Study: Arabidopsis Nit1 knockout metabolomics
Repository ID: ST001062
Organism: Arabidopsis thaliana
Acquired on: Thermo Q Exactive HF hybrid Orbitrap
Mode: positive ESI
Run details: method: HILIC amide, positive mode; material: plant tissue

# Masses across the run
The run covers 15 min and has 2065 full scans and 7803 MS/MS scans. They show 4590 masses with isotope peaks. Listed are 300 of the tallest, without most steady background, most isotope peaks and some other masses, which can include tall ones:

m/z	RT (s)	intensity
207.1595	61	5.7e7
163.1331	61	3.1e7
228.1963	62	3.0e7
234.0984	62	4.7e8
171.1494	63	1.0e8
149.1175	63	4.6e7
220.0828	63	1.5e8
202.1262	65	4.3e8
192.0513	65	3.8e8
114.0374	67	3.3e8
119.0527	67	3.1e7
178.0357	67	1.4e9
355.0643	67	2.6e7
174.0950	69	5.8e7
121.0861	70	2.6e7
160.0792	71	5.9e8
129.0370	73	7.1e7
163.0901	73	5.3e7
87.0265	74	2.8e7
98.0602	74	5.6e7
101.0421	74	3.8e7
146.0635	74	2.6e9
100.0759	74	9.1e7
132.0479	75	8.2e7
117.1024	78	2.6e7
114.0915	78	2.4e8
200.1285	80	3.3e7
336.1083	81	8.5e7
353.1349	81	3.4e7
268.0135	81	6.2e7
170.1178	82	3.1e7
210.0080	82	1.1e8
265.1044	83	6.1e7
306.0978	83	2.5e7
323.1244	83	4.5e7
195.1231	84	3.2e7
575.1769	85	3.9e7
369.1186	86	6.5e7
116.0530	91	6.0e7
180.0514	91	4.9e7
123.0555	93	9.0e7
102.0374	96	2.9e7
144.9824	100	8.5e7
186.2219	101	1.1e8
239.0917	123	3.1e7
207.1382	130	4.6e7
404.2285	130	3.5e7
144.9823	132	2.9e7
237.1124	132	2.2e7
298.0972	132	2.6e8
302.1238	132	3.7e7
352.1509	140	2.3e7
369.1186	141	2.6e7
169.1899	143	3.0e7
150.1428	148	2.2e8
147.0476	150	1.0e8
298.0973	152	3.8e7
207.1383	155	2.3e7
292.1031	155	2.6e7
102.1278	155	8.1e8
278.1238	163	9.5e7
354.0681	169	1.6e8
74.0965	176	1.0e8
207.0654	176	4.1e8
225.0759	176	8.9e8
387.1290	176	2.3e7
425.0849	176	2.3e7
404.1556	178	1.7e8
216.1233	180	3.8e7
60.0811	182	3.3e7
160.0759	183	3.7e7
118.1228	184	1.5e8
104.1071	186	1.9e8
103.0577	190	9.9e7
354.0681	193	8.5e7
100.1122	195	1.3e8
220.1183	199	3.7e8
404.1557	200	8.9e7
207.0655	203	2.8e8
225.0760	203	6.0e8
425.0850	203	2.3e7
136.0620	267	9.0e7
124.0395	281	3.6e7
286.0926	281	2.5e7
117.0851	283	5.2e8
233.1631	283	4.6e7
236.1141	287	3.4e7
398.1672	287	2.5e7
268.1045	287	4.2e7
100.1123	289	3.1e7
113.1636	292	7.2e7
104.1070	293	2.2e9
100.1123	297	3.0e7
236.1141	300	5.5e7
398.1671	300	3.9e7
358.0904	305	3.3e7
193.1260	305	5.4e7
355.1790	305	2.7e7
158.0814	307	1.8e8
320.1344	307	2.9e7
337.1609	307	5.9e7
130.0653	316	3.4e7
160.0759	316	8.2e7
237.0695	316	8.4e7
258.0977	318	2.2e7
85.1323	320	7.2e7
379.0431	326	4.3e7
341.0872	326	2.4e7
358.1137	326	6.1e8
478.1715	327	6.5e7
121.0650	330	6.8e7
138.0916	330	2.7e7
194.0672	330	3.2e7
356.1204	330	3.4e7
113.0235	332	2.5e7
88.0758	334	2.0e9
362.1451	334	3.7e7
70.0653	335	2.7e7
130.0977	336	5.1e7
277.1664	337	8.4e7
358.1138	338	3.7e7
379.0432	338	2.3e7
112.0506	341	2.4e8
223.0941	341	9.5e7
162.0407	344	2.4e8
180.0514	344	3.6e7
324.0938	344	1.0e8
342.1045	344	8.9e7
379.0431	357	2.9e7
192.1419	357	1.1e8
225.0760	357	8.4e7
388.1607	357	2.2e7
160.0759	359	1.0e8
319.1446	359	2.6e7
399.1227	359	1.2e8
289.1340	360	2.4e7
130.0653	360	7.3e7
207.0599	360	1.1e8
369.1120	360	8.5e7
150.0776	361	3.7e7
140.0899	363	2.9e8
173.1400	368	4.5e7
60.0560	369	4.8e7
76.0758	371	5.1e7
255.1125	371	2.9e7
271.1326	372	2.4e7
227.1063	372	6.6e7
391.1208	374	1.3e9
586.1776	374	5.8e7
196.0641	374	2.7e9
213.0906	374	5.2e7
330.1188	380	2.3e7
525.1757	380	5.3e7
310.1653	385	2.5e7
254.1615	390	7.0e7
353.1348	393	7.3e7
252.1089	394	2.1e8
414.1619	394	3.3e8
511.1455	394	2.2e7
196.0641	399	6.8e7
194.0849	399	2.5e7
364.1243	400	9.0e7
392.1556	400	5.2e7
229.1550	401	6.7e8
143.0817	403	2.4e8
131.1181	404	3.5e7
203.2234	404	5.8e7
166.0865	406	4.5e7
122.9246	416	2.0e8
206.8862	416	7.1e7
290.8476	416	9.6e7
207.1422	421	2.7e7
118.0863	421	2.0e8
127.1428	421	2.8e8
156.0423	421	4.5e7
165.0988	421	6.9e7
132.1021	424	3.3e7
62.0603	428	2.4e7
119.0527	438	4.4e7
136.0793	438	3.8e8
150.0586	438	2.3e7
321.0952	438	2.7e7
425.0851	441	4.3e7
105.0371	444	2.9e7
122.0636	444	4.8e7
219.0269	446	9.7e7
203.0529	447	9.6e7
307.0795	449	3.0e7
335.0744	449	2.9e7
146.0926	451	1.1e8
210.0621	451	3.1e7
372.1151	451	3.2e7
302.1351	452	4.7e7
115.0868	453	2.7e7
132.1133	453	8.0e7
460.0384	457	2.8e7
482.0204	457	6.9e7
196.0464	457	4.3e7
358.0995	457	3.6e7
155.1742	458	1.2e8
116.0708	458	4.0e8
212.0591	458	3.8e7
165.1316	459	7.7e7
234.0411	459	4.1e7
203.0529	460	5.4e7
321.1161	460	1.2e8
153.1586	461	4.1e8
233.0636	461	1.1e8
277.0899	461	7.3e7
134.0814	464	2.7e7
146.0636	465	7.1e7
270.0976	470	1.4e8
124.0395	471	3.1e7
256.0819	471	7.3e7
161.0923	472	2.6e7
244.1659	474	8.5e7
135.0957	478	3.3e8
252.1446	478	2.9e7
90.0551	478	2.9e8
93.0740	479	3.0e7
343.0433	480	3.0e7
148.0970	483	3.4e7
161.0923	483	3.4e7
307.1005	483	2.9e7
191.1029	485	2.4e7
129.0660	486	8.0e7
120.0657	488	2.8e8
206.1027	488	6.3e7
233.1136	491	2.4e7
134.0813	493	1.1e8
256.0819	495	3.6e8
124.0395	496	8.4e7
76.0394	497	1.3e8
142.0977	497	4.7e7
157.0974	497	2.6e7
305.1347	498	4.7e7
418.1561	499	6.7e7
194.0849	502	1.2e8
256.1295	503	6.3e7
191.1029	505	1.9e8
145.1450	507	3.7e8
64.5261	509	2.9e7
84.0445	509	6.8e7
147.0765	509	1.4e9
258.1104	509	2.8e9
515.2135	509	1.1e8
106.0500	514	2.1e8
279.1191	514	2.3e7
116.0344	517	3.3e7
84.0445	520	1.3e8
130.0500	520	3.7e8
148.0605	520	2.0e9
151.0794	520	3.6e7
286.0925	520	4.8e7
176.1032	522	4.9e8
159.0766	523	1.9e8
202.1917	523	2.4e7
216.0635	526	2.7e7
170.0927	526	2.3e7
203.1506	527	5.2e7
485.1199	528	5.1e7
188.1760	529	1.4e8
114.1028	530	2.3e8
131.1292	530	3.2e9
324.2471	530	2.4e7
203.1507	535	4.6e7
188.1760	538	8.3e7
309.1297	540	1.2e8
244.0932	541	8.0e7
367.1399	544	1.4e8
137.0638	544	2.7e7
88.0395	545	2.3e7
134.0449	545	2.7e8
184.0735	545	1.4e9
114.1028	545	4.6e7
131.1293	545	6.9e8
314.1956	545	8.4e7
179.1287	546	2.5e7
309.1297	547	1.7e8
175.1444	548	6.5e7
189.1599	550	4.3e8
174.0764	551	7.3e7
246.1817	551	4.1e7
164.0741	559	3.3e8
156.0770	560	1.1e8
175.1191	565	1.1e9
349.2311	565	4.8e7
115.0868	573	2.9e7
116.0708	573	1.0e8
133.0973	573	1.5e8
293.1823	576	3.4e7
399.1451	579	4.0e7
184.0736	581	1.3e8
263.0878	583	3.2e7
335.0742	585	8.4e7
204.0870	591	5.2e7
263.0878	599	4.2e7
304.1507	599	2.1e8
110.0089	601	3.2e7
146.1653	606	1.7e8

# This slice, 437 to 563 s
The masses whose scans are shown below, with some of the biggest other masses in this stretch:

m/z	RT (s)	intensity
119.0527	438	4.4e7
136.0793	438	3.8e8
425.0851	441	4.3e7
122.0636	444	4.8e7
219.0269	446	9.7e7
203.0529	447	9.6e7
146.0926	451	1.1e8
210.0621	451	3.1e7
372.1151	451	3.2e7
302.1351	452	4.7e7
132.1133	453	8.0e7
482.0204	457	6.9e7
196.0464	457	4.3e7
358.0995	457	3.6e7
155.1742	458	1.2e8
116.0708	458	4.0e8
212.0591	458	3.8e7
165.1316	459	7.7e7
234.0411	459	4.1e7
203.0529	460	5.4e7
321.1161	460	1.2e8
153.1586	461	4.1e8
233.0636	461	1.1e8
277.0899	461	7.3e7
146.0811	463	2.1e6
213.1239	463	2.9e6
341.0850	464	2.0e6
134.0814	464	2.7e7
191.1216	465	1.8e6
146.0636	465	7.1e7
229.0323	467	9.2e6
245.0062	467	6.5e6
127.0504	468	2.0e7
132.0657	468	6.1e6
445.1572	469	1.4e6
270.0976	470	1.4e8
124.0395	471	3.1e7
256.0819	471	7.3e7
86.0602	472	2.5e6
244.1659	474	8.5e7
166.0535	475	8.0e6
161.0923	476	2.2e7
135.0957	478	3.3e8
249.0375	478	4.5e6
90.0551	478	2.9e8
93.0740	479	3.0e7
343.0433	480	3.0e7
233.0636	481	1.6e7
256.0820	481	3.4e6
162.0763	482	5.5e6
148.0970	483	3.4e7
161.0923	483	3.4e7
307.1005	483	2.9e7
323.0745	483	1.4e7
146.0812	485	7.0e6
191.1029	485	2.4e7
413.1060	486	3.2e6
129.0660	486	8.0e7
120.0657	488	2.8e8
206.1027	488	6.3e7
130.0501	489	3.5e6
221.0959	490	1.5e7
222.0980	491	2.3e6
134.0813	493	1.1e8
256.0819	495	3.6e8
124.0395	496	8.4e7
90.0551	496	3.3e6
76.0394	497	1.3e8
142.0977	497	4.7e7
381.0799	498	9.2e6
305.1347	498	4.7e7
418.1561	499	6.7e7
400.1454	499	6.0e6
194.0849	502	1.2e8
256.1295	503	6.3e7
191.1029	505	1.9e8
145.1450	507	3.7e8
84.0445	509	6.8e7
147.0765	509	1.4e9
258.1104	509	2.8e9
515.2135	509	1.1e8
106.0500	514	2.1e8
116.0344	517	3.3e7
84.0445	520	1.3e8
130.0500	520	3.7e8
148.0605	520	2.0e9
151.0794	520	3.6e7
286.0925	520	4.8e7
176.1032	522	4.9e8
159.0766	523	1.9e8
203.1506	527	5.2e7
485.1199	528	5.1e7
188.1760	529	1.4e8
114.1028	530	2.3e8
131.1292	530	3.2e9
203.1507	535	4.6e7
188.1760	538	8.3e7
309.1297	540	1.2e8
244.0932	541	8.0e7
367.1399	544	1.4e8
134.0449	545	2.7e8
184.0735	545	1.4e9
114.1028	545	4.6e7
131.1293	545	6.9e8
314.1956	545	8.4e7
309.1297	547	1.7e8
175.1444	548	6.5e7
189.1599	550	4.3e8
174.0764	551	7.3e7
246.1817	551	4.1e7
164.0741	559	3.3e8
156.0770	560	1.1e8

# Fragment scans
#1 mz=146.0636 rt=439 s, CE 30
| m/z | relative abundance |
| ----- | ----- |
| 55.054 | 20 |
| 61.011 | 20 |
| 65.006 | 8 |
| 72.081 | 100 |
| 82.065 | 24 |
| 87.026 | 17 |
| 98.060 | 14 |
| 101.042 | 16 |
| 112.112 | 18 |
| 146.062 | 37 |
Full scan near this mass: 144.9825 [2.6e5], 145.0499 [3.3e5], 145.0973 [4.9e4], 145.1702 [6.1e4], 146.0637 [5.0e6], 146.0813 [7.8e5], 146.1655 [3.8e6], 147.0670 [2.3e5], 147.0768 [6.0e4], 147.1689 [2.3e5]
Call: Ion formula C6H12NOS+; adduct and structure open. Estimated probability 1.00. Likely class: Sulfoxides.
Peak formulas, by exact mass:
- 55.054: C4H7+ loss of C2H5NOS
- 61.011: C2H5S+ loss of C4H7NO
- 65.006: CH5OS+ loss of C5H7N
- 72.081: C4H10N+ loss of C2H2OS
- 82.065: C5H8N+ loss of CH4OS
- 87.026: C4H7S+ loss of C2H5NO
- 98.060: C5H8NO+ loss of CH4S
- 101.042: C5H9S+ loss of CH3NO
- 146.062: C6H12NOS+ precursor

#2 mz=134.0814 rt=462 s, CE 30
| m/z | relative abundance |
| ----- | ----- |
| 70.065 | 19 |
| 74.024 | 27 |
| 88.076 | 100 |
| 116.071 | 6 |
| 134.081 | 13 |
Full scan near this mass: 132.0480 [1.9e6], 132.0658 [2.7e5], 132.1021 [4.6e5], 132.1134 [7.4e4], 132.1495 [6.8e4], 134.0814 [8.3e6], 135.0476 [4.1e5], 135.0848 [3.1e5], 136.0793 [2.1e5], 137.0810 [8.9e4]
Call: C5H12NO3+; most likely C5H11NO3 as [M+H]+. No structure assigned. Estimated probability 1.00. Likely class: Carboxylic acids and derivatives.
Chance of each structure for C5H11NO3 [M+H]+:
- 2-amino-4-hydroxypentanoic acid, CC(O)CC(N)C(=O)O 0.14
- CCC(O)C(N)C(=O)O 0.04
- 2-Amino-4-hydroxy-3-methylbutanoic acid, CC(CO)C(N)C(=O)O 0.04
- NC(CCCO)C(=O)O 0.04
- none of these 0.74
Peak formulas, by exact mass:
- 70.065: C4H8N+ loss of CH2O2 + H2O
- 74.024: C2H4NO2+ loss of C3H8O
- 88.076: C4H10NO+ loss of CH2O2
- 116.071: C5H10NO2+ loss of H2O
- 134.081: C5H12NO3+ precursor

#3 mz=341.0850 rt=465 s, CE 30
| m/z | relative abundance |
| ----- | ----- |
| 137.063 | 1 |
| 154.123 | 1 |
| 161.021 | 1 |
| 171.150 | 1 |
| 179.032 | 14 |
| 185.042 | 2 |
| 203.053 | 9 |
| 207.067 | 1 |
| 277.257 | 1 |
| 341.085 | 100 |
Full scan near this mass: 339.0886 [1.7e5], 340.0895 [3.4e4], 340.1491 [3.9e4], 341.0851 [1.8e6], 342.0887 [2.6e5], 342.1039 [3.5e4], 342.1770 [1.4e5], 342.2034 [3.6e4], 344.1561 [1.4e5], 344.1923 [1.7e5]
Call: C13H18NaO9+; most likely C13H18O9 as [M+Na]+. No structure assigned. Estimated probability 0.99.
Peak formulas, by exact mass:
- 161.021: C7H6NaO3+ loss of C6H12O6
- 179.032: C7H8NaO4+ loss of C6H10O5
- 185.042: C6H10NaO5+ loss of C7H8O4
- 203.053: C6H12NaO6+ loss of C7H6O3
- 341.085: C13H18NaO9+ precursor

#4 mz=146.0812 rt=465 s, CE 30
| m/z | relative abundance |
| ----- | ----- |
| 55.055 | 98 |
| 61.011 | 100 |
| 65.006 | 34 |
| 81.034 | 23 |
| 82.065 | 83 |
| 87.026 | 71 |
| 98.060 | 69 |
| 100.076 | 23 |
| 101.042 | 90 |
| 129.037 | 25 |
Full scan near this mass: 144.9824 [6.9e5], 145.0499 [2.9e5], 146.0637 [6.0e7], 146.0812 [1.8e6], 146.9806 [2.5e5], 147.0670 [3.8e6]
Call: Ion formula C6H12NO3+; adduct and structure open. The spectrum may be mixed.

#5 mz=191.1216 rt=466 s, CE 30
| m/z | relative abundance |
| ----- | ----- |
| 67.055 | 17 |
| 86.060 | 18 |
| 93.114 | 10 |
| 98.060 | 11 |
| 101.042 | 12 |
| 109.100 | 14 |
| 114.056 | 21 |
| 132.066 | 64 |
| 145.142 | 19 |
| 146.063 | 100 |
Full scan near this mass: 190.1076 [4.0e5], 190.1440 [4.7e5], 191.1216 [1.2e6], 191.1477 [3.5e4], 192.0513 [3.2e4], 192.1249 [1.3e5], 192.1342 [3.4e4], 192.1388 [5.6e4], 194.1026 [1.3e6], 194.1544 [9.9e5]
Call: C8H19N2OS+; most likely C8H18N2OS as [M+H]+. No structure assigned. A better scan would help confirm this. Estimated probability 0.83.
Peak formulas, by exact mass:
- 67.055: C5H7+
- 86.060: C4H8NO+ loss of C4H11NS
- 98.060: C5H8NO+
- 101.042: C5H9S+ loss of C3H10N2O
- 109.100: C8H13+
- 146.063: C6H12NOS+ loss of C2H7N

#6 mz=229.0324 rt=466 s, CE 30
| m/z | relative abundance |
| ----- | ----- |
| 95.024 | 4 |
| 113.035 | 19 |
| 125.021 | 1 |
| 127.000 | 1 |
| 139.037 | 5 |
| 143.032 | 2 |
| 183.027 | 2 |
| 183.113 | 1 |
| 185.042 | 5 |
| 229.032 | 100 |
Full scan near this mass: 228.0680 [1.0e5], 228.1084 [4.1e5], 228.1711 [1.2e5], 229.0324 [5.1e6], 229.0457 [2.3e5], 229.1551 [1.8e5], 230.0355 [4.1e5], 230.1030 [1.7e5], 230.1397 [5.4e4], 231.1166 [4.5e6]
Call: C7H10NaO7+; most likely C7H10O7 as [M+Na]+. No structure assigned.

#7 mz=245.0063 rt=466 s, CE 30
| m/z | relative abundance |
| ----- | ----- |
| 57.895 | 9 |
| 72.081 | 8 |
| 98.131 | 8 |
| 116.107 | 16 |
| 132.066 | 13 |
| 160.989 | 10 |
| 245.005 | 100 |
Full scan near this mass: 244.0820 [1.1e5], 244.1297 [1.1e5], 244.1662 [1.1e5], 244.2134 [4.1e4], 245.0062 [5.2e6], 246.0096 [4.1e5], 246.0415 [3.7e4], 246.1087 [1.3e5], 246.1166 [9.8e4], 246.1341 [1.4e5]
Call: Comes out with scan 6, and together they fit one molecule, C7H10O7, as [M+Na]+ there and [M+K]+ here. The ion is then C7H10KO7+.

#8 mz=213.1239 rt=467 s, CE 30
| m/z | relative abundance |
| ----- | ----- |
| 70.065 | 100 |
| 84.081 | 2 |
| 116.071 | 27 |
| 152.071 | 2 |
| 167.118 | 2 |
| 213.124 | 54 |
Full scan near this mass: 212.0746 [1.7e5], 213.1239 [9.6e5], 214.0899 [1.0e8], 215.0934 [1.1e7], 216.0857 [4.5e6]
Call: Likely Pro-Pro, O=C(O)C1CCCN1C(=O)C1CCCN1 or a close isomer (C10H16N2O3, [M+H]+). Estimated probability 0.74.
Peak formulas, by exact mass:
- 70.065: C4H8N+ loss of C6H9NO3
- 116.071: C5H10NO2+ loss of C5H7NO
- 213.124: C10H17N2O3+ precursor

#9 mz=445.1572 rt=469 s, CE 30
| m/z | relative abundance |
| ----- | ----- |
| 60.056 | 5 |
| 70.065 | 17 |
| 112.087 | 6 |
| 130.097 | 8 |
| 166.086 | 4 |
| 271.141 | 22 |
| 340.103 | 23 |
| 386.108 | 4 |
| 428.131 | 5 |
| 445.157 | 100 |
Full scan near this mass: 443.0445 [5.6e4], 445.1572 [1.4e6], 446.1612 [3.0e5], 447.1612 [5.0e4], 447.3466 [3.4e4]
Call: Tentative composition C17H25N4O10+. Estimated probability 0.81.
Peak formulas, by exact mass:
- 70.065: C4H8N+
- 112.087: C5H10N3+
- 130.097: C5H12N3O+
- 166.086: C9H12NO2+
- 271.141: C11H19N4O4+ loss of C6H6O6
- 340.103: C15H18NO8+ loss of C2H7N3O2
- 386.108: C16H20NO10+ loss of CH5N3
- 428.131: C17H22N3O10+ loss of NH3
- 445.157: C17H25N4O10+ precursor

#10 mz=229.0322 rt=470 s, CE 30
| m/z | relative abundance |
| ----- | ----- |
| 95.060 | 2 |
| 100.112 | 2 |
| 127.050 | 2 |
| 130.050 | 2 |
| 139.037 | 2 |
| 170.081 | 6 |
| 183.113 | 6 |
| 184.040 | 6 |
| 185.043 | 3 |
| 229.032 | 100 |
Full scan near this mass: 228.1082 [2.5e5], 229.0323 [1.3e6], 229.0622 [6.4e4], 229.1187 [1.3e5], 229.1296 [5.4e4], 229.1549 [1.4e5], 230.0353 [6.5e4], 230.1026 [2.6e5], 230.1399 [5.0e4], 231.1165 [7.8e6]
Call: Formula: undetermined. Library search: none.

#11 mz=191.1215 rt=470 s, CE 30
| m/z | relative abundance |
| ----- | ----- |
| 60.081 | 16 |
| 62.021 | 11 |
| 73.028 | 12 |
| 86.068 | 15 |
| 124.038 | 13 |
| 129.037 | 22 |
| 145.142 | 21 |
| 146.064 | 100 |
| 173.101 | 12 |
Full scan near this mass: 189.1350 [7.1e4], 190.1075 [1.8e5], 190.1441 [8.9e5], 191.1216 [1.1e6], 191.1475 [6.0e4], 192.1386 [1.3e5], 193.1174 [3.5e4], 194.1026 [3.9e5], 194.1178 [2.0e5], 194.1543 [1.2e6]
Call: Tentative composition C8H19N2OS+. A better scan would help confirm this. Estimated probability 0.87.
Chance of each structure for C8H18N2OS [M+H]+:
- prothiocarb, CCSC(=O)NCCCN(C)C 0.11
- none of these 0.89
Peak formulas, by exact mass:
- 60.081: C3H10N+ loss of C5H9NOS
- 146.064: C6H12NOS+ loss of C2H7N

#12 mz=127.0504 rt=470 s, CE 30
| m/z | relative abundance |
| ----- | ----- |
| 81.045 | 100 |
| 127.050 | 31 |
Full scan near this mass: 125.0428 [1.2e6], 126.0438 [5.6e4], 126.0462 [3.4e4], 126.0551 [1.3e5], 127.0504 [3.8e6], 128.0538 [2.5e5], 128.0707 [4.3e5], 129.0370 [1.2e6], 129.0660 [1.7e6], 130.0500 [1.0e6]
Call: [M+H]+ of C5H6N2O2, probably 4-imidazoleacetic acid, O=C(O)Cc1cnc[nH]1. Estimated probability 0.79.
Chance of each structure for C5H6N2O2 [M+H]+:
- 4-imidazoleacetic acid, O=C(O)Cc1cnc[nH]1 0.79
- none of these 0.21
Peak formulas, by exact mass:
- 81.045: C4H5N2+ loss of CH2O2
- 127.050: C5H7N2O2+ precursor

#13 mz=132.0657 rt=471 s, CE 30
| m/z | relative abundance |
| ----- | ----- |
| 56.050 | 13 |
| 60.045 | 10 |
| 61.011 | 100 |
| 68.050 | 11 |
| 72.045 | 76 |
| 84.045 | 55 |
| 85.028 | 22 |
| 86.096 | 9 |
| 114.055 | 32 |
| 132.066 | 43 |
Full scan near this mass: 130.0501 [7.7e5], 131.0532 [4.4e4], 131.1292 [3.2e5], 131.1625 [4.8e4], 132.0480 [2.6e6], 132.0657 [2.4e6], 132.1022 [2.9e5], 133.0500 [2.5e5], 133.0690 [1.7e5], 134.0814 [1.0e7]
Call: Ion formula C5H10NO3+; adduct and structure open. Estimated probability 1.00. The spectrum may be mixed.
Chance of each structure for C5H11NO4 [M+H-H2O]+:
- 3-amino-5-(hydroxymethyl)oxolane-2,4-diol, NC1C(O)OC(CO)C1O 0.24
- 3-amino-2,4,5-trihydroxypentanal, NC(C(O)C=O)C(O)CO 0.12
- 2-amino-3,4,5-trihydroxypentanal, NC(C=O)C(O)C(O)CO 0.05
- 4-amino-4-deoxy-arabinopyranose, NC1COC(O)C(O)C1O 0.05
- 5-(aminomethyl)oxolane-2,3,4-triol, NCC1OC(O)C(O)C1O 0.03
- none of these 0.51
Peak formulas, by exact mass:
- 56.050: C3H6N+ loss of C2H4O3
- 60.045: C2H6NO+ loss of C3H4O2
- 68.050: C4H6N+ loss of CH2O2 + H2O
- 72.045: C3H6NO+ loss of C2H4O2
- 84.045: C4H6NO+ loss of CH4O2
- 85.028: C4H5O2+ loss of CH5NO
- 114.055: C5H8NO2+ loss of H2O
- 132.066: C5H10NO3+ precursor

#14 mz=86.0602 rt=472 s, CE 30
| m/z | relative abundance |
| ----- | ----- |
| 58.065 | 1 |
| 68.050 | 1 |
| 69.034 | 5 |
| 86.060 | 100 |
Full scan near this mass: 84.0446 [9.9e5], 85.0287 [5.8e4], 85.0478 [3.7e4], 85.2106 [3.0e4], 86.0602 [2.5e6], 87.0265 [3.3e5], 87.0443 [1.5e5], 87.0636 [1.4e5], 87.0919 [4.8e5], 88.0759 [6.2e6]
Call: [M+H]+ of C4H7NO; a weak lead is 2-Pyrrolidinone, OC1=NCCC1 or something close to it. Estimated probability 0.67.
Chance of each structure:
- 2-Pyrrolidinone, OC1=NCCC1 as [M+H]+ 0.18
- gamma-Aminobutyric acid, NCCCC(=O)O as [M+H-H2O]+ 0.05
- none of these 0.77
Peak formulas, by exact mass:
- 58.065: C3H8N+ loss of CO
- 68.050: C4H6N+ loss of H2O
- 69.034: C4H5O+ loss of NH3
- 86.060: C4H8NO+ precursor

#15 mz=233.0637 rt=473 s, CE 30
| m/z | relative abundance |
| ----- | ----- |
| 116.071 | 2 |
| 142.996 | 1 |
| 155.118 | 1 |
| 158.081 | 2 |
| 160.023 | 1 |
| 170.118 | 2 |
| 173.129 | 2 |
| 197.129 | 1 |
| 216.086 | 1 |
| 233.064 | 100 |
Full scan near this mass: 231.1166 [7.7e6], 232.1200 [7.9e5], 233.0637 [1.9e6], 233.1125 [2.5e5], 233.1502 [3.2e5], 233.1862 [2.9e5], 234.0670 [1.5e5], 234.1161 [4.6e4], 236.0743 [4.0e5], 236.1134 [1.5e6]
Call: Formula: undetermined. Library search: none.

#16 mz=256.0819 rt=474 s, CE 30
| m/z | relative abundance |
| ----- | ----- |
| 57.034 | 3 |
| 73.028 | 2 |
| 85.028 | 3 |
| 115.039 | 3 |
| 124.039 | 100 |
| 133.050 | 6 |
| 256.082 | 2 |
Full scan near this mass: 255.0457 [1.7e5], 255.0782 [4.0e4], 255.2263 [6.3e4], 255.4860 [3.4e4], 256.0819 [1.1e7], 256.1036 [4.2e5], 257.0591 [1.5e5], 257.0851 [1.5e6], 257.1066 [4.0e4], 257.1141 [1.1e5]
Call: [M]+ of C11H14NO6, probably ribosylnicotinic acid, O=C([O-])c1ccc[n+](C2OC(CO)C(O)C2O)c1. Estimated probability 0.83. Likely class: Organooxygen compounds.
Chance of each structure for C11H13NO6 [M]+:
- ribosylnicotinic acid, O=C([O-])c1ccc[n+](C2OC(CO)C(O)C2O)c1 0.83
- none of these 0.17
Peak formulas, by exact mass:
- 124.039: C6H6NO2+ loss of C5H8O4
- 133.050: C5H9O4+ loss of C6H5NO2
- 256.082: C11H14NO6+ precursor

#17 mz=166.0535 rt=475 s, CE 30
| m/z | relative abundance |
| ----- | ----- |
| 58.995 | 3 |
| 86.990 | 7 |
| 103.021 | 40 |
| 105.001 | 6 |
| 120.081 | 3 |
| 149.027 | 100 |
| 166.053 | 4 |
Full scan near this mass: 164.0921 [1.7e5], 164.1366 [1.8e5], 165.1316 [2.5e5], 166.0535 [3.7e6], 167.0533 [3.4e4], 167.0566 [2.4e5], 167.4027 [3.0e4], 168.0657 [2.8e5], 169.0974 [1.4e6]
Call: Ion formula C5H12NO3S+; adduct and structure open. Estimated probability 1.00.
Peak formulas, by exact mass:
- 86.990: C3H3OS+
- 103.021: C4H7OS+ loss of CH5NO2
- 105.001: C3H5O2S+ loss of C2H7NO
- 149.027: C5H9O3S+ loss of NH3
- 166.053: C5H12NO3S+ precursor

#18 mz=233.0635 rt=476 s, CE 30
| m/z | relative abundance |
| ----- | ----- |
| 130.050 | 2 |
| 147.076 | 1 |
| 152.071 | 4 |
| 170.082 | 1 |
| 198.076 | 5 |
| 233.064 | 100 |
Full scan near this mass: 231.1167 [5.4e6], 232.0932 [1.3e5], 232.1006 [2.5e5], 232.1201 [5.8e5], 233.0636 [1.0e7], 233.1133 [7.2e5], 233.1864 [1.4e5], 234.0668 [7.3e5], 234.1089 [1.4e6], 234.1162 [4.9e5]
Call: Tentative composition C7H14NaO7+. This ion alone may not settle the call.

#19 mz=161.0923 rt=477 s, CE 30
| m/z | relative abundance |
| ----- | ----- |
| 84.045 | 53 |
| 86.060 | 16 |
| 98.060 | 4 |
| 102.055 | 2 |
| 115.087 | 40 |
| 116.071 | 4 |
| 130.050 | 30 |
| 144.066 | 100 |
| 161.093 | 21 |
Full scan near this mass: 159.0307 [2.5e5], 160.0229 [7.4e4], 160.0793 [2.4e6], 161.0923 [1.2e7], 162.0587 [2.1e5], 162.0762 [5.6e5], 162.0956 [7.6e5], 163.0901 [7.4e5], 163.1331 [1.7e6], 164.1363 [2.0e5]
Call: Tentatively N5-methylglutamine, CNC(=O)CCC(N)C(=O)O (C6H12N2O3, [M+H]+). Estimated probability 0.69.
Chance of each structure for C6H12N2O3 [M+H]+:
- N5-methylglutamine, CNC(=O)CCC(N)C(=O)O 0.69
- none of these 0.31
Peak formulas, by exact mass:
- 84.045: C4H6NO+ loss of C2H7NO2
- 86.060: C4H8NO+ loss of C2H5NO2
- 98.060: C5H8NO+ loss of CH5NO2
- 115.087: C5H11N2O+ loss of CH2O2
- 130.050: C5H8NO3+ loss of CH5N
- 144.066: C6H10NO3+ loss of NH3
- 161.093: C6H13N2O3+ precursor

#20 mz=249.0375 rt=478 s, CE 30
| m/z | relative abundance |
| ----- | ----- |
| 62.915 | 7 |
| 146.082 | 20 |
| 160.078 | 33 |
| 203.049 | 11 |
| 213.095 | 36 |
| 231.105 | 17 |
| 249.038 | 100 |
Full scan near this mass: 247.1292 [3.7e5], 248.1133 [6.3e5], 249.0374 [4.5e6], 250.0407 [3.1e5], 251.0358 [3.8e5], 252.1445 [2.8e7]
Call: Tentative composition C7H14KO7+. This ion alone may not settle the call.

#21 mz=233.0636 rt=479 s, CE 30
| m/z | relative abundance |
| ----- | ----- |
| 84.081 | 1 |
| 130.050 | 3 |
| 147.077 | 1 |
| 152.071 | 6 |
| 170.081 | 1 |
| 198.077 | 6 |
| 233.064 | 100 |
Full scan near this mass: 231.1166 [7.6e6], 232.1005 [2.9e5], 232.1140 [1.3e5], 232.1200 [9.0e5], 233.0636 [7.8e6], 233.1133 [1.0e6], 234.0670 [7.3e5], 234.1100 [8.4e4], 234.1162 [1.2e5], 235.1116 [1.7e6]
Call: Tentative composition C7H14NaO7+. This ion alone may not settle the call.

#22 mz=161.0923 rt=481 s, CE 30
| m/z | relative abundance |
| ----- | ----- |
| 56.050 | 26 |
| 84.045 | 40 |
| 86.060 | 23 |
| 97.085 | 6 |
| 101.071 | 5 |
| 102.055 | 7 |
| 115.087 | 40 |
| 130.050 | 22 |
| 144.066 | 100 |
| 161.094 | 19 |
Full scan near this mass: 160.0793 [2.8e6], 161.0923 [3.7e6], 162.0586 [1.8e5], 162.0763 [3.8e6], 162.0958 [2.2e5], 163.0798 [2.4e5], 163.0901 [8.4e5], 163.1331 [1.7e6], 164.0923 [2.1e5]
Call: Tentatively N5-methylglutamine, CNC(=O)CCC(N)C(=O)O (C6H12N2O3, [M+H]+). Estimated probability 0.68.
Chance of each structure for C6H12N2O3 [M+H]+:
- N5-methylglutamine, CNC(=O)CCC(N)C(=O)O 0.68
- none of these 0.32
Peak formulas, by exact mass:
- 56.050: C3H6N+ loss of C3H7NO3
- 84.045: C4H6NO+ loss of C2H7NO2
- 86.060: C4H8NO+ loss of C2H5NO2
- 101.071: C4H9N2O+ loss of C2H4O2
- 102.055: C4H8NO2+ loss of C2H5NO
- 115.087: C5H11N2O+ loss of CH2O2
- 130.050: C5H8NO3+ loss of CH5N
- 144.066: C6H10NO3+ loss of NH3
- 161.094: C6H13N2O3+ precursor

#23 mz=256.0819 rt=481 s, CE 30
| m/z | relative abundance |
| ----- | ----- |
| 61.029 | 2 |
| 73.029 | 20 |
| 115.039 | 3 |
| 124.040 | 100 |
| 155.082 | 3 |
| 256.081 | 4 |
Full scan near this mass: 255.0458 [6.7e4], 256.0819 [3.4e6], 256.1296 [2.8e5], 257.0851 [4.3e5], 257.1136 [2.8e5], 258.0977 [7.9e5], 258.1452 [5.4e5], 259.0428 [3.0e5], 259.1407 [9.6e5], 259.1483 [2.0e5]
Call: [M]+ of C11H14NO6, probably ribosylnicotinic acid, O=C([O-])c1ccc[n+](C2OC(CO)C(O)C2O)c1. Estimated probability 0.81. Likely class: Organooxygen compounds.
Chance of each structure for C11H13NO6 [M]+:
- ribosylnicotinic acid, O=C([O-])c1ccc[n+](C2OC(CO)C(O)C2O)c1 0.81
- none of these 0.19
Peak formulas, by exact mass:
- 73.029: C3H5O2+ loss of C8H9NO4
- 124.040: C6H6NO2+ loss of C5H8O4
- 256.081: C11H14NO6+ precursor

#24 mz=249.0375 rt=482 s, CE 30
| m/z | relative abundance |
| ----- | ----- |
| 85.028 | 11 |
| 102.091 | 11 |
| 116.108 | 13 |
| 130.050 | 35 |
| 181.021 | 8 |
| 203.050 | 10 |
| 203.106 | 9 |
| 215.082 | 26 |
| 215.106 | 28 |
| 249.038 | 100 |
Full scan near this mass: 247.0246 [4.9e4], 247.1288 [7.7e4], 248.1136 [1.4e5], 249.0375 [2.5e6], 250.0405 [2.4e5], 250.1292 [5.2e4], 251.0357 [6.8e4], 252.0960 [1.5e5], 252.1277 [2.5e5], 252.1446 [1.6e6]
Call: Ion formula C7H14KO7+; adduct and structure open. This ion alone may not settle the call.

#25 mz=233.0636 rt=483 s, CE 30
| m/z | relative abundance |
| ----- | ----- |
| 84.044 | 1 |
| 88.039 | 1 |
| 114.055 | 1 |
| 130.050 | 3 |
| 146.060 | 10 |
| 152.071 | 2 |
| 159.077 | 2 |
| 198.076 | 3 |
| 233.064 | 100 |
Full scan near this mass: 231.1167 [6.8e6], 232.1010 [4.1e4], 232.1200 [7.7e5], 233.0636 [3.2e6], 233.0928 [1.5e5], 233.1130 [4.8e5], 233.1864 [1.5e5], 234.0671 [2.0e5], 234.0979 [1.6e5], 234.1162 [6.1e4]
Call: Tentative composition C7H14NaO7+. This ion alone may not settle the call.

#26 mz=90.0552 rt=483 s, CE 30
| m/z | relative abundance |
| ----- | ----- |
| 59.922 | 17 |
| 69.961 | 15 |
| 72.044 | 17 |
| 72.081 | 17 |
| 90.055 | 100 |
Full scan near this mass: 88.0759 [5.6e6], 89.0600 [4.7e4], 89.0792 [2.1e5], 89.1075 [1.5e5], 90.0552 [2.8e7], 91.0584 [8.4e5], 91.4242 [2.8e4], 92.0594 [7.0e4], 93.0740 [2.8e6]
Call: C3H8NO2+; most likely C3H7NO2 as [M+H]+. No structure assigned.

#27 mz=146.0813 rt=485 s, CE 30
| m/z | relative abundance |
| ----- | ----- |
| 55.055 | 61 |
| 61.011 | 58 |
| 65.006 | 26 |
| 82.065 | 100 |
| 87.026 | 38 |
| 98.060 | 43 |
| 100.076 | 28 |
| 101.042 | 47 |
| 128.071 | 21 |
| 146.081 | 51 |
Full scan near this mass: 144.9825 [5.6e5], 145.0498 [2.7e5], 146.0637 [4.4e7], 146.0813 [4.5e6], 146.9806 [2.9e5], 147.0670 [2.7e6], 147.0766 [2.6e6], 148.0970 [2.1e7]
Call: [M+H]+ of C6H11NO3; a weak lead is N-Isobutyrylglycine, CC(C)C(=O)NCC(=O)O or something close to it. Estimated probability 0.65. The spectrum may be mixed.
Chance of each structure for C6H11NO3 [M+H]+:
- N-Isobutyrylglycine, CC(C)C(=O)NCC(=O)O 0.21
- O=C(O)C1CCC(O)CN1 0.04
- none of these 0.75
Peak formulas, by exact mass:
- 55.055: C4H7+ loss of C2H5NO3
- 82.065: C5H8N+ loss of CH2O2 + H2O
- 98.060: C5H8NO+ loss of CH4O2
- 100.076: C5H10NO+ loss of CH2O2
- 128.071: C6H10NO2+ loss of H2O
- 146.081: C6H12NO3+ precursor

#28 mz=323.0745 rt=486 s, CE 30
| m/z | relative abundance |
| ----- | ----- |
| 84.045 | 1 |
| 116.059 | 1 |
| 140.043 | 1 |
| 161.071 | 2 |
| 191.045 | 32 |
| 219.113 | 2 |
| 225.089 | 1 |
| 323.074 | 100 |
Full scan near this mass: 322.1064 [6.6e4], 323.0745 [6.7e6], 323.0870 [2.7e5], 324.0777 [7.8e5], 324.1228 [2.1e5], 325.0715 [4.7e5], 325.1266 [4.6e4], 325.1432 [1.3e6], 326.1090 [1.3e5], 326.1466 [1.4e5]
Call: Ion formula C10H20KO9+; adduct and structure open. This ion alone may not settle the call.

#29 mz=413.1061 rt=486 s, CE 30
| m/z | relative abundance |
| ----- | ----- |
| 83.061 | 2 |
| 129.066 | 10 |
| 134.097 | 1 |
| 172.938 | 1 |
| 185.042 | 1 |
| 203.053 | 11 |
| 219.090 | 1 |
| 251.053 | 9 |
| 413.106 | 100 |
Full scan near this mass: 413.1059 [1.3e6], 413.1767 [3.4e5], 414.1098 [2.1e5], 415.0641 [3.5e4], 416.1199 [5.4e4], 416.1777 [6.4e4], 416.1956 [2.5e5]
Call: Tentative composition C16H22NaO11+. Estimated probability 0.74.
Peak formulas, by exact mass:
- 185.042: C6H10NaO5+
- 203.053: C6H12NaO6+
- 251.053: C10H12NaO6+ loss of C6H10O5
- 413.106: C16H22NaO11+ precursor

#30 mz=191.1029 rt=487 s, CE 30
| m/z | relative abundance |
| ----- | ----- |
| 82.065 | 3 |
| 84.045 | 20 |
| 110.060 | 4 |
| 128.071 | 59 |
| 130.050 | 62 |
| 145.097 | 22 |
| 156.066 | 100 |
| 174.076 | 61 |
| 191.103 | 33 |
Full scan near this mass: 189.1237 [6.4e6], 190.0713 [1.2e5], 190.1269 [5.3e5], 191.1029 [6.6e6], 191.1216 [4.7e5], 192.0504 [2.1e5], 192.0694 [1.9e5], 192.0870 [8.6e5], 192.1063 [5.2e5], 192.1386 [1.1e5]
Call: Tentatively 5-amino-2-(2-hydroxyethylamino)-5-oxopentanoic acid, NC(=O)CCC(NCCO)C(=O)O (C7H14N2O4, [M+H]+). Estimated probability 0.56.
Chance of each structure for C7H14N2O4 [M+H]+:
- 5-amino-2-(2-hydroxyethylamino)-5-oxopentanoic acid, NC(=O)CCC(NCCO)C(=O)O 0.56
- none of these 0.44
Peak formulas, by exact mass:
- 84.045: C4H6NO+ loss of C3H9NO3
- 128.071: C6H10NO2+ loss of CH5NO2
- 130.050: C5H8NO3+ loss of C2H7NO
- 145.097: C6H13N2O2+ loss of CH2O2
- 156.066: C7H10NO3+ loss of H2O + NH3
- 174.076: C7H12NO4+ loss of NH3
- 191.103: C7H15N2O4+ precursor

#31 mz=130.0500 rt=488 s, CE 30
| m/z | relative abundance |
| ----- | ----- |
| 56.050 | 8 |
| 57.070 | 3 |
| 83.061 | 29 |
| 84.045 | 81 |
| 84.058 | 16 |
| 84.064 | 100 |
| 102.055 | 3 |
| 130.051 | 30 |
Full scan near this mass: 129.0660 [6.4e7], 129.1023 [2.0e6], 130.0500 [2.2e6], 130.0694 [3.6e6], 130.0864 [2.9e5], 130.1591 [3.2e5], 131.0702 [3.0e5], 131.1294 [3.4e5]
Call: Tentative composition C5H8NO3+. The spectrum may be mixed.

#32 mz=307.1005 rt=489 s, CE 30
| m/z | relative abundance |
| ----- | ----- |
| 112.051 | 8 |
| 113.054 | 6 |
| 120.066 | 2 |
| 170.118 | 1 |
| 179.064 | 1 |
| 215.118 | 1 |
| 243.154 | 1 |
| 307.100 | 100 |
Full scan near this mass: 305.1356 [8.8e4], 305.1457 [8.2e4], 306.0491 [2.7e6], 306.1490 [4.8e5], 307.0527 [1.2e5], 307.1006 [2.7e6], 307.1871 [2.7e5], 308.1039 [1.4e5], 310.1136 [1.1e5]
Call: Ion formula C10H20NaO9+; adduct and structure open. This ion alone may not settle the call.

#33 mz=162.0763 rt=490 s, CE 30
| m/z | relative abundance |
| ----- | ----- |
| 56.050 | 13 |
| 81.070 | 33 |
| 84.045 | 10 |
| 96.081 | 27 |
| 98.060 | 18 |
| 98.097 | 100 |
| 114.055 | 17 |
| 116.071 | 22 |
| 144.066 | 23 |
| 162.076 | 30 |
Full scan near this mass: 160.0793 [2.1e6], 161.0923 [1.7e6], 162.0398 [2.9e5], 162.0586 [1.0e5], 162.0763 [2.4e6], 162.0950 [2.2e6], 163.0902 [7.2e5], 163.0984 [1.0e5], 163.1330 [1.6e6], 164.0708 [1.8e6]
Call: Ion formula C6H12NO4+; adduct and structure open. The spectrum may be mixed.

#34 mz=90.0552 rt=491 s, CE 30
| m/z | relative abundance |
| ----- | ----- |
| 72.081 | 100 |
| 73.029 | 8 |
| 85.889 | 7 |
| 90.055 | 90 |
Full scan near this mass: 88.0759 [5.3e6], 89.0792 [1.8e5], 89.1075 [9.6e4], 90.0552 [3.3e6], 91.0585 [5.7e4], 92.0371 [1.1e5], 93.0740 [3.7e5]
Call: Tentative composition C3H8NO2+.

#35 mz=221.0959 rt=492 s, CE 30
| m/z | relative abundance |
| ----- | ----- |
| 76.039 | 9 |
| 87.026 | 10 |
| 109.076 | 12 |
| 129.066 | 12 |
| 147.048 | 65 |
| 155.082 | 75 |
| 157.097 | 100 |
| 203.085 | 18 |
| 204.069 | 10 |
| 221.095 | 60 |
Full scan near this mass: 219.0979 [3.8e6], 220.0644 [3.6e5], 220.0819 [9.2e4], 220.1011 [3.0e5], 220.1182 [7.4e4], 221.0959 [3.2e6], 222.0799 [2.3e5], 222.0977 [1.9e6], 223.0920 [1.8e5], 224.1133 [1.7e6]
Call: Neutral losses: H2O to 203.085. Fragments with one fitting formula: 157.097 C7H13N2O2+, 129.066 C5H9N2O2+, 76.039 C2H6NO2+. Formula: undetermined. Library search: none.

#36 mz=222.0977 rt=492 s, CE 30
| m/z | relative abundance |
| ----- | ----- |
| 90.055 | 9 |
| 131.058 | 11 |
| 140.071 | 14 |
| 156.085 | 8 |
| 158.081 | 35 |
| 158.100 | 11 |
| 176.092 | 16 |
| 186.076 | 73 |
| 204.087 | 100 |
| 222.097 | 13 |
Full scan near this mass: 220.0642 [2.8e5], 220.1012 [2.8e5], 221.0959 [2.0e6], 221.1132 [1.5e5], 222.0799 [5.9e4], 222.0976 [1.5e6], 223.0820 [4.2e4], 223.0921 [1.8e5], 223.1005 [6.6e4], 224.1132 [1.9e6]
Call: C8H16NO6+; most likely C8H15NO6 as [M+H]+. No structure assigned. Estimated probability 0.96.
Peak formulas, by exact mass:
- 90.055: C3H8NO2+ loss of C5H8O4
- 140.071: C7H10NO2+
- 158.081: C7H12NO3+ loss of CH2O2 + H2O
- 176.092: C7H14NO4+ loss of CH2O2
- 186.076: C8H12NO4+ loss of 2 H2O
- 204.087: C8H14NO5+ loss of H2O
- 222.097: C8H16NO6+ precursor

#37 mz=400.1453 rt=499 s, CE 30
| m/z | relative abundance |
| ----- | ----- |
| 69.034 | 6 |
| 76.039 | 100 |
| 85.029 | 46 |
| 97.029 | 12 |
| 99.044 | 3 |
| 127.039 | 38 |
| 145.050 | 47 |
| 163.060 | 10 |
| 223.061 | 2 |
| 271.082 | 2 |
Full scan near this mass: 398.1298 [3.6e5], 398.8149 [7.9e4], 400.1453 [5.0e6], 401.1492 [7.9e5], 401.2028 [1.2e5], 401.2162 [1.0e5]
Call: C14H26NO12+; most likely C14H25NO12 as [M+H]+. No structure assigned. Estimated probability 0.92.
Peak formulas, by exact mass:
- 69.034: C4H5O+
- 76.039: C2H6NO2+
- 85.029: C4H5O2+
- 97.029: C5H5O2+
- 127.039: C6H7O3+
- 145.050: C6H9O4+
- 163.060: C6H11O5+

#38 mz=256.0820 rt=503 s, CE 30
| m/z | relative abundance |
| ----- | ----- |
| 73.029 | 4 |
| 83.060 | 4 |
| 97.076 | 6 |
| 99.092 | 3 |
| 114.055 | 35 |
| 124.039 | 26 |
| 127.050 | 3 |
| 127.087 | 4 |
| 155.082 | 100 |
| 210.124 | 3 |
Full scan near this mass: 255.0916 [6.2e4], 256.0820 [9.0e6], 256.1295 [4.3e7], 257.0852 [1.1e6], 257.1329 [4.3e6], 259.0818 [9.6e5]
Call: Ion formula C11H14NO6+; adduct and structure open. A better scan would help confirm this. The spectrum may be mixed.

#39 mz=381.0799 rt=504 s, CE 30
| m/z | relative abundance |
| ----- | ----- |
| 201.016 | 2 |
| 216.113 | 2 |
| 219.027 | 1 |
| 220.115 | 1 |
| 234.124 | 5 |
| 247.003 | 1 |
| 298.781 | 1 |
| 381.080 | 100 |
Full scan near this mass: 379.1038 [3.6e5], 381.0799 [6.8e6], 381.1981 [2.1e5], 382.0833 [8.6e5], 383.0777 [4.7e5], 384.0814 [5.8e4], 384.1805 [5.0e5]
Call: Tentative composition C15H18NaO10+. A better scan would help confirm this.

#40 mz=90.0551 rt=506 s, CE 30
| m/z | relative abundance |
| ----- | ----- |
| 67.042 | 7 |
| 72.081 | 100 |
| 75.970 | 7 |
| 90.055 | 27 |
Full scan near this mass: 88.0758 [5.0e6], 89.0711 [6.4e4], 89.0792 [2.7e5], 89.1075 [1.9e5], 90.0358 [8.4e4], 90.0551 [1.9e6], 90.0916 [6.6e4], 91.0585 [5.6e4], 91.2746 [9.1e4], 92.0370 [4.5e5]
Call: Tentative composition C3H8NO2+. Some main peaks are unassigned, so the spectrum may be mixed.

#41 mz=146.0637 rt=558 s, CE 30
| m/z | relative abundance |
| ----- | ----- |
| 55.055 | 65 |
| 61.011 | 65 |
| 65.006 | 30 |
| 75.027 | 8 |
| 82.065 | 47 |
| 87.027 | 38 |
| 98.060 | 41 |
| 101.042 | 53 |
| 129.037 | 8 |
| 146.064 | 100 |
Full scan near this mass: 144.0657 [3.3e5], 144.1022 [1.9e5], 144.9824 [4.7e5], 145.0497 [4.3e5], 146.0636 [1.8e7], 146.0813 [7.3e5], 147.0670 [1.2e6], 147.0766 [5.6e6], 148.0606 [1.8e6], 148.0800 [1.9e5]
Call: Ion formula C6H12NOS+; adduct and structure open. Estimated probability 1.00.
Peak formulas, by exact mass:
- 55.055: C4H7+ loss of C2H5NOS
- 61.011: C2H5S+ loss of C4H7NO
- 65.006: CH5OS+ loss of C5H7N
- 75.027: C3H7S+ loss of C3H5NO
- 82.065: C5H8N+ loss of CH4OS
- 87.027: C4H7S+ loss of C2H5NO
- 98.060: C5H8NO+ loss of CH4S
- 101.042: C5H9S+ loss of CH3NO
- 129.037: C6H9OS+ loss of NH3
- 146.064: C6H12NOS+ precursor

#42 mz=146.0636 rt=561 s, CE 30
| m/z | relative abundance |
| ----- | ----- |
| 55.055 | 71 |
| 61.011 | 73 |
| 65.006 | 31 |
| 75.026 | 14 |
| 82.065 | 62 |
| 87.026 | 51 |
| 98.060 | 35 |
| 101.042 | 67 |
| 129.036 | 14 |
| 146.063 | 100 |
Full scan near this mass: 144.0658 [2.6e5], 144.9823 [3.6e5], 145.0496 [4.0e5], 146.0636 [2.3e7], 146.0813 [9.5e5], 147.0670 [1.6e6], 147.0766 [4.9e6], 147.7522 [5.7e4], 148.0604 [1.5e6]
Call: Ion formula C6H12NOS+; adduct and structure open. Estimated probability 1.00. Likely class: Sulfoxides.
Peak formulas, by exact mass:
- 55.055: C4H7+ loss of C2H5NOS
- 61.011: C2H5S+ loss of C4H7NO
- 65.006: CH5OS+ loss of C5H7N
- 75.026: C3H7S+ loss of C3H5NO
- 82.065: C5H8N+ loss of CH4OS
- 87.026: C4H7S+ loss of C2H5NO
- 98.060: C5H8NO+ loss of CH4S
- 101.042: C5H9S+ loss of CH3NO
- 129.036: C6H9OS+ loss of NH3
- 146.063: C6H12NOS+ precursor

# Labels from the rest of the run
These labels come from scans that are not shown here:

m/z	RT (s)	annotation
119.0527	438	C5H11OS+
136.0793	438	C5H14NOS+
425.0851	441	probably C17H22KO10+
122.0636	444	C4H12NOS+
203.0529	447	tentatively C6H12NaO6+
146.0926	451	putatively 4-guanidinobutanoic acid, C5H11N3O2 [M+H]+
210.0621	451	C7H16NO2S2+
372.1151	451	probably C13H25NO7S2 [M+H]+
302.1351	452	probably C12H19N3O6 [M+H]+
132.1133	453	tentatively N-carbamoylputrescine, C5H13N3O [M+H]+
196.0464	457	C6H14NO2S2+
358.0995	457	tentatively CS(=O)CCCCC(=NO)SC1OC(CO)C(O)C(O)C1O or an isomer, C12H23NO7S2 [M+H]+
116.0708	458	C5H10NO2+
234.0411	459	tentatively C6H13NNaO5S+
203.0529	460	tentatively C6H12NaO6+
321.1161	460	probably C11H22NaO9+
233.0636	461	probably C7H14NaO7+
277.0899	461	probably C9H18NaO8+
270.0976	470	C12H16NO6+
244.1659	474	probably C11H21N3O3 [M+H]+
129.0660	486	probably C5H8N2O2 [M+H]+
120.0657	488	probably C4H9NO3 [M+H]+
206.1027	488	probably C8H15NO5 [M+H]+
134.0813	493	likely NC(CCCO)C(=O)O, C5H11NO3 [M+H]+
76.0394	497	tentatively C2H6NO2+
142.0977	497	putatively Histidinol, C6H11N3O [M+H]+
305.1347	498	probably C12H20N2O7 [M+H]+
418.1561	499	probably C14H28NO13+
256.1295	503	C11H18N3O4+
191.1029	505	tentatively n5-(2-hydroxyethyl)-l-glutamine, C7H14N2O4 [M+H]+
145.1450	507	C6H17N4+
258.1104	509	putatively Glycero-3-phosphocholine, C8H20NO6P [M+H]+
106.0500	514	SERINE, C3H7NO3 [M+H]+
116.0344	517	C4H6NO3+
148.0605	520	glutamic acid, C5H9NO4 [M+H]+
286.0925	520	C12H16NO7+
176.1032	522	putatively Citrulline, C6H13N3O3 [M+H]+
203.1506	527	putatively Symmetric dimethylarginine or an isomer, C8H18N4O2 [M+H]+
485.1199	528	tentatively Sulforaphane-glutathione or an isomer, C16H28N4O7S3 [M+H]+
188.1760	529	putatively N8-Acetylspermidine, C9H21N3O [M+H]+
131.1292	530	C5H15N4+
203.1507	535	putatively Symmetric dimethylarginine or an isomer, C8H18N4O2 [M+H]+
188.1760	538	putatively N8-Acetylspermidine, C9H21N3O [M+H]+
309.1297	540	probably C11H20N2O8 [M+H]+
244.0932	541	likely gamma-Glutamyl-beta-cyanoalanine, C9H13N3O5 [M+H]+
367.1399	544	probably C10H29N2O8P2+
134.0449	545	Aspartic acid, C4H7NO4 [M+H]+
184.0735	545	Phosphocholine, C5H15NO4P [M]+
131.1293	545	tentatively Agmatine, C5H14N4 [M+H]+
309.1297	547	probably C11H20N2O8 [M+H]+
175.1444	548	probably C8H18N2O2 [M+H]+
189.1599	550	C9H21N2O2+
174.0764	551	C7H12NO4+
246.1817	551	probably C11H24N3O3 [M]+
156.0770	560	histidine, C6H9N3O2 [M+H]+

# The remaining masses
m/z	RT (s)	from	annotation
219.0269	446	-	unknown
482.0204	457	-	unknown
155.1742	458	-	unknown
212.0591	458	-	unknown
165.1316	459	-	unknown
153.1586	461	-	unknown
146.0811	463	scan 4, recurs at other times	probably C6H12NO3+ (the spectrum may be mixed) (perhaps background, or a peak's tail)
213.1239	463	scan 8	likely Pro-Pro or an isomer, C10H16N2O3 [M+H]+
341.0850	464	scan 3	probably C13H18O9 [M+Na]+
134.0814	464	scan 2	probably C5H11NO3 [M+H]+
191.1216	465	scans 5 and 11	probably C8H18N2OS [M+H]+
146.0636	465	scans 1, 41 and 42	C6H12NOS+
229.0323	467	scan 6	probably C7H10O7 [M+Na]+
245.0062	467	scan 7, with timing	probably [M+K]+ of the molecule that gives 229.0323 (C7H10O7)
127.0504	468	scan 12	likely 4-imidazoleacetic acid, C5H6N2O2 [M+H]+
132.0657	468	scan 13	C5H10NO3+ (the spectrum may be mixed)
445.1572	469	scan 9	tentatively C17H25N4O10+
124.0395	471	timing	probably an in-source fragment of the molecule that gives 256.0819 (likely ribosylnicotinic acid)
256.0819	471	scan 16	likely ribosylnicotinic acid, C11H14NO6 [M]+
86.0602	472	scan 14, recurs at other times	tentatively 2-Pyrrolidinone or an isomer, C4H7NO [M+H]+ (perhaps background, or a peak's tail)
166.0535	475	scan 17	C5H12NO3S+
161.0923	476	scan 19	tentatively N5-methylglutamine, C6H12N2O3 [M+H]+
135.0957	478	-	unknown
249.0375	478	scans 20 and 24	tentatively C7H14KO7+
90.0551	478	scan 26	probably C3H7NO2 [M+H]+
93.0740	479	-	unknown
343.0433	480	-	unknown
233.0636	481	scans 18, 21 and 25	tentatively C7H14NaO7+
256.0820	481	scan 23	likely ribosylnicotinic acid, C11H14NO6 [M]+
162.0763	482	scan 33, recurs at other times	probably C6H12NO4+ (the spectrum may be mixed) (perhaps background, or a peak's tail)
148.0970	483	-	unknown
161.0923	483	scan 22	tentatively N5-methylglutamine, C6H12N2O3 [M+H]+
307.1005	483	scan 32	probably C10H20NaO9+
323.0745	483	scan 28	probably C10H20KO9+
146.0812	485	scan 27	tentatively N-Isobutyrylglycine or an isomer, C6H11NO3 [M+H]+ (the spectrum may be mixed)
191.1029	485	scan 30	tentatively 5-amino-2-(2-hydroxyethylamino)-5-oxopentanoic acid, C7H14N2O4 [M+H]+
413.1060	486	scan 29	tentatively C16H22NaO11+
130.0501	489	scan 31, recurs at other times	tentatively C5H8NO3+ (the spectrum may be mixed) (perhaps background, or a peak's tail)
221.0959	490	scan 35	unknown
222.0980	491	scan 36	probably C8H15NO6 [M+H]+
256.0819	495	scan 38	probably C11H14NO6+ (the spectrum may be mixed)
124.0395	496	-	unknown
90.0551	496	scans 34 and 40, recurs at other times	tentatively C3H8NO2+ (perhaps background, or a peak's tail)
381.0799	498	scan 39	tentatively C15H18NaO10+
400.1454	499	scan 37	probably C14H25NO12 [M+H]+
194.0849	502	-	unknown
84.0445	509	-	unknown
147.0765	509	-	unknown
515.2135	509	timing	probably [2M+H]+ of the molecule that gives 258.1104 (putatively Glycero-3-phosphocholine)
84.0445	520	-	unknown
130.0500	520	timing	probably [M+H-H2O]+ of the molecule that gives 148.0605 (glutamic acid)
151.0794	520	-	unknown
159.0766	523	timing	probably [M+H-NH3]+ of the molecule that gives 176.1032 (putatively Citrulline)
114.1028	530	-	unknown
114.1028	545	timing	probably [M+H-NH3]+ of the molecule that gives 131.1293 (tentatively Agmatine)
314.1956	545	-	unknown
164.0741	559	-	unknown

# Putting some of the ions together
- At 467 s, 2 masses probably come from one molecule, C7H10O7: 229.0323 [M+Na]+ and 245.0062 [M+K]+.
- At 471 s, 2 masses probably come from one molecule, likely ribosylnicotinic acid (C11H14NO6): 256.0819 [M]+ and 124.0395 fragment.
- At 509 s, 2 masses probably come from one molecule, putatively Glycero-3-phosphocholine (C8H20NO6P): 258.1104 [M+H]+ and 515.2135 [2M+H]+.
- At 520 s, 2 masses probably come from one molecule, glutamic acid (C5H9NO4): 148.0605 [M+H]+ and 130.0500 [M+H-H2O]+.
- At 522 s, 2 masses probably come from one molecule, putatively Citrulline (C6H13N3O3): 176.1032 [M+H]+ and 159.0766 [M+H-NH3]+.
- At 545 s, 2 masses probably come from one molecule, tentatively Agmatine (C5H14N4): 131.1293 [M+H]+ and 114.1028 [M+H-NH3]+.